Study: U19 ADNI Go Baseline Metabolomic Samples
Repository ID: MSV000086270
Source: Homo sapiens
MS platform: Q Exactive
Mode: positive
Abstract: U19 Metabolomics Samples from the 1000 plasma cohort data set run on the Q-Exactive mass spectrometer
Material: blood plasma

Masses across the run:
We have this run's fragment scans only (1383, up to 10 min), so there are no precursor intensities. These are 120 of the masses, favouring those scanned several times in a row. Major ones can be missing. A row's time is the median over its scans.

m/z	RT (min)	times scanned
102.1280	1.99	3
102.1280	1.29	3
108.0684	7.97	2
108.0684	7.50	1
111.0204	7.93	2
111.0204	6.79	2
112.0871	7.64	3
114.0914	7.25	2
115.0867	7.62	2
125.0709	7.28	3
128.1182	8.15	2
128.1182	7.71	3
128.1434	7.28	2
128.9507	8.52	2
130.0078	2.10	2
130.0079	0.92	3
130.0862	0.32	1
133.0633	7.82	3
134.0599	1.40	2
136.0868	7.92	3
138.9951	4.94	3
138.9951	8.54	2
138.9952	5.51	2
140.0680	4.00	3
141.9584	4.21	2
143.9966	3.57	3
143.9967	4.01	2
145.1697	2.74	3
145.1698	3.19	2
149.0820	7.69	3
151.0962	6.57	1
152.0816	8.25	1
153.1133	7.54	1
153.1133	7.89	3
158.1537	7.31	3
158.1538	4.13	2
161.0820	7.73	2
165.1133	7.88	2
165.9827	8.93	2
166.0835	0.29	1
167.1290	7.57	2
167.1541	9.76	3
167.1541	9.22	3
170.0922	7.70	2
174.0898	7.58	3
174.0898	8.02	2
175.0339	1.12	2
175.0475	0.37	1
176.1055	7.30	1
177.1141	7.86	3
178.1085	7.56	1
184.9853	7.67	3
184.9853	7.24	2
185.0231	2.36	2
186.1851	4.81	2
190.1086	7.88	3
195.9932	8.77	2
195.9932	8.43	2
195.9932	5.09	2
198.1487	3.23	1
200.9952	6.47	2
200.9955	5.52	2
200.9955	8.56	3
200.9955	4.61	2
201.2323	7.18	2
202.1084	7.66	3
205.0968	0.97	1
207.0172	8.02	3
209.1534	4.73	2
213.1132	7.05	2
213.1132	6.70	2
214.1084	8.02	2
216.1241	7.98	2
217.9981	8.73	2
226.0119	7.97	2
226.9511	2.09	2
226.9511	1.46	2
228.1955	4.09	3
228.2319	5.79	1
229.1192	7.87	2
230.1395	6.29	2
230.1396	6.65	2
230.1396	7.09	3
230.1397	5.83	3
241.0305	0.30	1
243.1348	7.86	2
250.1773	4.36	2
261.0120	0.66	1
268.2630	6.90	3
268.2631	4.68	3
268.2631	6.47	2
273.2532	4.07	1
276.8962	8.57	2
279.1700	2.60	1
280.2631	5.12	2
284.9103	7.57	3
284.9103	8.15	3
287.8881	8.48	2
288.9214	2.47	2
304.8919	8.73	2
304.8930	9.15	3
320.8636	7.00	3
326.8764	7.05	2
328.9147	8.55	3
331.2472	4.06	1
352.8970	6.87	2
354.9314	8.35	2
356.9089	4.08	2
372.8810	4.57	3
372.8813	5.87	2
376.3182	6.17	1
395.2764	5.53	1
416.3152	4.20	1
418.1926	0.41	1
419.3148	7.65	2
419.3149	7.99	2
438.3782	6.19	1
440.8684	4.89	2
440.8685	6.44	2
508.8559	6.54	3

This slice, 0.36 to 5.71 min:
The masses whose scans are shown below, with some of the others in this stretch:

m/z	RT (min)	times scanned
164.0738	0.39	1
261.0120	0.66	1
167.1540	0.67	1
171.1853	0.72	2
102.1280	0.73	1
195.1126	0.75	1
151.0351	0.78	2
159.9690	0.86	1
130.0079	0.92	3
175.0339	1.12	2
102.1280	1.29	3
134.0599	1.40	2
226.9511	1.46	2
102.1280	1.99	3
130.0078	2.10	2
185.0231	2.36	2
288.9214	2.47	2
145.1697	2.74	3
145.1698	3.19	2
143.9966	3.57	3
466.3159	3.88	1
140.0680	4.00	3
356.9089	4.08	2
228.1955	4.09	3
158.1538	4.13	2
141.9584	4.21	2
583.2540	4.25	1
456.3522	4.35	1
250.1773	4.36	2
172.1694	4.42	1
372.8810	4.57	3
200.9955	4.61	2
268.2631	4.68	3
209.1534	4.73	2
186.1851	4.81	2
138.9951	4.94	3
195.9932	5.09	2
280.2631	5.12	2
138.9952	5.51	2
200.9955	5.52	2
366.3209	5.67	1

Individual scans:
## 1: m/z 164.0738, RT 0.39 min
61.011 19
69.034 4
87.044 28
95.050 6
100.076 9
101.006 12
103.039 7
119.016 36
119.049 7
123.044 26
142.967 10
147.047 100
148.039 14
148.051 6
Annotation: The ion is C6H14NO2S+. Estimated probability 1.00.
Fragment ions: m/z 147.047 C6H11O2S+ (loss of NH3); m/z 119.016 C4H7O2S+ (loss of C2H7N); m/z 101.006 C4H5OS+; m/z 100.076 C5H10NO+ (loss of CH4OS); m/z 95.050 C6H7O+; m/z 87.044 C4H7O2+ (loss of C2H7NS); m/z 69.034 C4H5O+; m/z 61.011 C2H5S+

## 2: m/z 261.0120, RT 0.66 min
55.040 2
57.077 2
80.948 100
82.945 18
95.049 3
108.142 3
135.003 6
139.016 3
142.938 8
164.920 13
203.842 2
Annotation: Reads as inorganic or metal-containing ion. A better scan would help confirm this. Estimated probability 0.78.

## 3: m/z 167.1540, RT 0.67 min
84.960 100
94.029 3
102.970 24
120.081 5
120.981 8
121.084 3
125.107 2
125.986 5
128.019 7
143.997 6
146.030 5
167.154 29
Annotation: Ion formula probably C10H19N2+. The call may need more than this one scan. Some main peaks are unassigned, so the spectrum may be mixed.

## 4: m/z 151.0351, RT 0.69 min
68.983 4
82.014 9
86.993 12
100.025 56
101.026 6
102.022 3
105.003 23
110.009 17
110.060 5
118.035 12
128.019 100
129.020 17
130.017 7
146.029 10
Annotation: Likely magnesium adduct ion: MgC5H7N2O2+. Estimated probability 0.79.

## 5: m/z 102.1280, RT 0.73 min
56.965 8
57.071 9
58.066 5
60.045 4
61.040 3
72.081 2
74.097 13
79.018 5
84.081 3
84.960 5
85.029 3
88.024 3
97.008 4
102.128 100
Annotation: Tentatively Triethylamine, CCN(CC)CC (C6H15N, [M+H]+).

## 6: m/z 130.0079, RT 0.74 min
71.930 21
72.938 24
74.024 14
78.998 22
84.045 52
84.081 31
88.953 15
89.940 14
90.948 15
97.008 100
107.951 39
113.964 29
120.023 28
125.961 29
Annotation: No formula scored well. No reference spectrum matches.

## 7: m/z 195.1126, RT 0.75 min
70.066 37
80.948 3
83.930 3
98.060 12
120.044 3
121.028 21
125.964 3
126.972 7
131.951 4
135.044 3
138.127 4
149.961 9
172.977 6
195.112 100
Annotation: Ion formula probably C10H15N2O2+. Estimated probability 0.82.
Chance of each structure for C10H14N2O2 [M+H]+: O=C1C2CCCN2C(=O)C2CCCN12 (0.40); none of these (0.60)
Fragment ions: m/z 195.112 C10H15N2O2+ (precursor); m/z 135.044 C8H7O2+ (loss of C2H8N2); m/z 121.028 C7H5O2+ (loss of C3H10N2); m/z 120.044 C7H6NO+ (loss of C3H9NO); m/z 98.060 C5H8NO+ (loss of C5H7NO); m/z 70.066 C4H8N+

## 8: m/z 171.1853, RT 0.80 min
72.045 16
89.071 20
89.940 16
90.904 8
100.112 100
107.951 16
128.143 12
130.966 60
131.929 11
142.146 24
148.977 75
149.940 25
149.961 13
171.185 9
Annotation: The ion is C10H23N2+. A better scan would help confirm this. Some main peaks are unassigned, so the spectrum may be mixed.

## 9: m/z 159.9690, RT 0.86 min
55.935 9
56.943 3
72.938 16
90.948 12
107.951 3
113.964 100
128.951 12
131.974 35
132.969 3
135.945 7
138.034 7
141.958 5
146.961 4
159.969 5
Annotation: Reads as inorganic or metal-containing ion. Estimated probability 0.80.

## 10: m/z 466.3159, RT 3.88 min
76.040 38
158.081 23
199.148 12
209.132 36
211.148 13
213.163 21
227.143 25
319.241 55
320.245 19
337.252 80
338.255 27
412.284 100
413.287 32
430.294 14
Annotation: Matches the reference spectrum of glycocholic acid. Formula C26H43NO6, ion [M+H]+, structure CC(CCC(O)=NCC(=O)O)C1CCC2C3C(O)CC4CC(O)CCC4(C)C3CC(O)C12C.
Fragment ions: m/z 412.284 C26H38NO3+ (loss of 3 H2O); m/z 337.252 C24H33O+; m/z 319.241 C24H31+; m/z 227.143 C16H19O+; m/z 213.163 C16H21+; m/z 211.148 C16H19+; m/z 209.132 C16H17+; m/z 199.148 C15H19+; m/z 158.081 C7H12NO3+ (piece *C(C)CCC(O)=NCC(=O)O); m/z 76.040 C2H6NO2+

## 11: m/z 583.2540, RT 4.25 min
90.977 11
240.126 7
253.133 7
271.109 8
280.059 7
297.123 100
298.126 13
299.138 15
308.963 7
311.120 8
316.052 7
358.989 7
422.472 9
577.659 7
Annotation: The ion is C33H35N4O6+. Estimated probability 0.95.
Chance of each structure for C33H34N4O6 [M+H]+: C=CC1=C(C)C(=O)NC1=Cc1[nH]c(Cc2[nH]c3c(c2CCC(=O)O)C(C)C2=C(C=C)C(=O)NC2=C3)c(CCC(=O)O)c1C (0.07); COc1cn2c(c(Cc3c4n(cc(OC)c3=O)-c3c(ccnc3CC(C)C)C4O)c1=O)C(=O)c1ccnc(CC(C)C)c1-2 (in silico) (0.05); COc1cc2c(cc1OCCCOc1cc3c(cc1OC)C(=O)N1C=C(C4CC4)CC1C=N3)N=CC1CC(C)=CN1C2=O (0.04); none of these (0.84)
Fragment ions: m/z 297.123 C17H17N2O3+; m/z 253.133 C16H17N2O+

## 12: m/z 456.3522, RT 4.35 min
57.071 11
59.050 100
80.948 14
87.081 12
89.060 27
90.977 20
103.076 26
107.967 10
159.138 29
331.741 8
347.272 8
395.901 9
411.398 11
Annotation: Likely formula C22H46O8 ([M+NH4]+, ion C22H50NO8+). Estimated probability 0.90. Class: Organooxygen compounds.
Fragment ions: m/z 159.138 C9H19O2+; m/z 103.076 C5H11O2+; m/z 89.060 C4H9O2+; m/z 87.081 C5H11O+; m/z 59.050 C3H7O+; m/z 57.071 C4H9+

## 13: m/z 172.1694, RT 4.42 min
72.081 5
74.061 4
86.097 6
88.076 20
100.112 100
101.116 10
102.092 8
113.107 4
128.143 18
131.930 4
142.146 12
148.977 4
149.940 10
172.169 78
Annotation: Likely formula C10H21NO ([M+H]+, ion C10H22NO+). Estimated probability 0.93.
Chance of each structure for C10H21NO [M+H]+: N,N-Dimethyloctanamide, CCCCCCCC(=O)N(C)C (0.08); N-pentylpentanamide, CCCCCNC(=O)CCCC (0.05); Decanamide, CCCCCCCCCC(N)=O (0.05); none of these (0.82)
Fragment ions: m/z 172.169 C10H22NO+ (precursor); m/z 128.143 C8H18N+ (loss of C2H4O); m/z 102.092 C5H12NO+ (loss of C5H10); m/z 100.112 C6H14N+ (loss of C4H8O); m/z 88.076 C4H10NO+ (loss of C6H12); m/z 86.097 C5H12N+ (loss of C5H10O); m/z 74.061 C3H8NO+ (loss of C7H14); m/z 72.081 C4H10N+

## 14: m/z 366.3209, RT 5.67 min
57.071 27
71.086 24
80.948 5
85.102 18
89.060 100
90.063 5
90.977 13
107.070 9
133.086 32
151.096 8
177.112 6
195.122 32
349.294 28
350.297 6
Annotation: Likely formula C19H40O5 ([M+NH4]+, ion C19H44NO5+). Estimated probability 0.96. Class: Organooxygen compounds.
Chance of each structure for C19H40O5 [M+NH4]+: 2-[2-[2-(2-undecoxyethoxy)ethoxy]ethoxy]ethanol, CCCCCCCCCCCOCCOCCOCCOCCO (0.49); none of these (0.51)
Fragment ions: m/z 349.294 C19H41O5+ (loss of NH3); m/z 195.122 C8H19O5+; m/z 151.096 C6H15O4+; m/z 107.070 C4H11O3+; m/z 85.102 C6H13+; m/z 71.086 C5H11+; m/z 57.071 C4H9+

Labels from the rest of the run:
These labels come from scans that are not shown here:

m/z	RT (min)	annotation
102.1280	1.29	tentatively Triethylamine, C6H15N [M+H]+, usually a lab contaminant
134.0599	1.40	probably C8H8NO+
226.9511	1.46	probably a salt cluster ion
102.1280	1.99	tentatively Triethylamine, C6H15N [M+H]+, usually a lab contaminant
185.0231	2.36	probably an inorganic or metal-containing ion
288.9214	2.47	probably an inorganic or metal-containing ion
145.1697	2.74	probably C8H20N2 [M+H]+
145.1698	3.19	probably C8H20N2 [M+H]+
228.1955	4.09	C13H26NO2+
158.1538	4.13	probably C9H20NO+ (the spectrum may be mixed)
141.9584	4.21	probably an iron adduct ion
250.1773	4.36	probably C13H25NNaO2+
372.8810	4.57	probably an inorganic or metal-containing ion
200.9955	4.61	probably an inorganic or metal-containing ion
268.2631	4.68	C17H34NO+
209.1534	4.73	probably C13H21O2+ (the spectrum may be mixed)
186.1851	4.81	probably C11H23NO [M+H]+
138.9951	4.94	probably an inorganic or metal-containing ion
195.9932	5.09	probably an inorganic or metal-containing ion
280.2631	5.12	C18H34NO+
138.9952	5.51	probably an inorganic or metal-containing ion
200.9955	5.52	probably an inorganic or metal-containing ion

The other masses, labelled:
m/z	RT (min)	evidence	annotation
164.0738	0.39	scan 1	C6H14NO2S+
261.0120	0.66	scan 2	probably an inorganic or metal-containing ion
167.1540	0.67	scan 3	tentatively C10H19N2+ (the spectrum may be mixed)
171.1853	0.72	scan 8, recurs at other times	probably C10H23N2+ (the spectrum may be mixed) (perhaps background, or a peak's tail)
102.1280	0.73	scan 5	tentatively Triethylamine, C6H15N [M+H]+, usually a lab contaminant
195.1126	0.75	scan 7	tentatively C10H15N2O2+
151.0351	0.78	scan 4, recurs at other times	probably a magnesium adduct ion (perhaps background, or a peak's tail)
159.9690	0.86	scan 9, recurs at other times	probably an inorganic or metal-containing ion (perhaps background, or a peak's tail)
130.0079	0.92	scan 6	no label
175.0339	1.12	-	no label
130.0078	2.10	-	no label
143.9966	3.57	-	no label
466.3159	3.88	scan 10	putatively glycocholic acid, C26H43NO6 [M+H]+
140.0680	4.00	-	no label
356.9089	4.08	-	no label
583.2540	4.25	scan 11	C33H35N4O6+
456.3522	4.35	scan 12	probably C22H46O8 [M+NH4]+
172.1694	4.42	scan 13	probably C10H21NO [M+H]+
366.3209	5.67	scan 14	probably C19H40O5 [M+NH4]+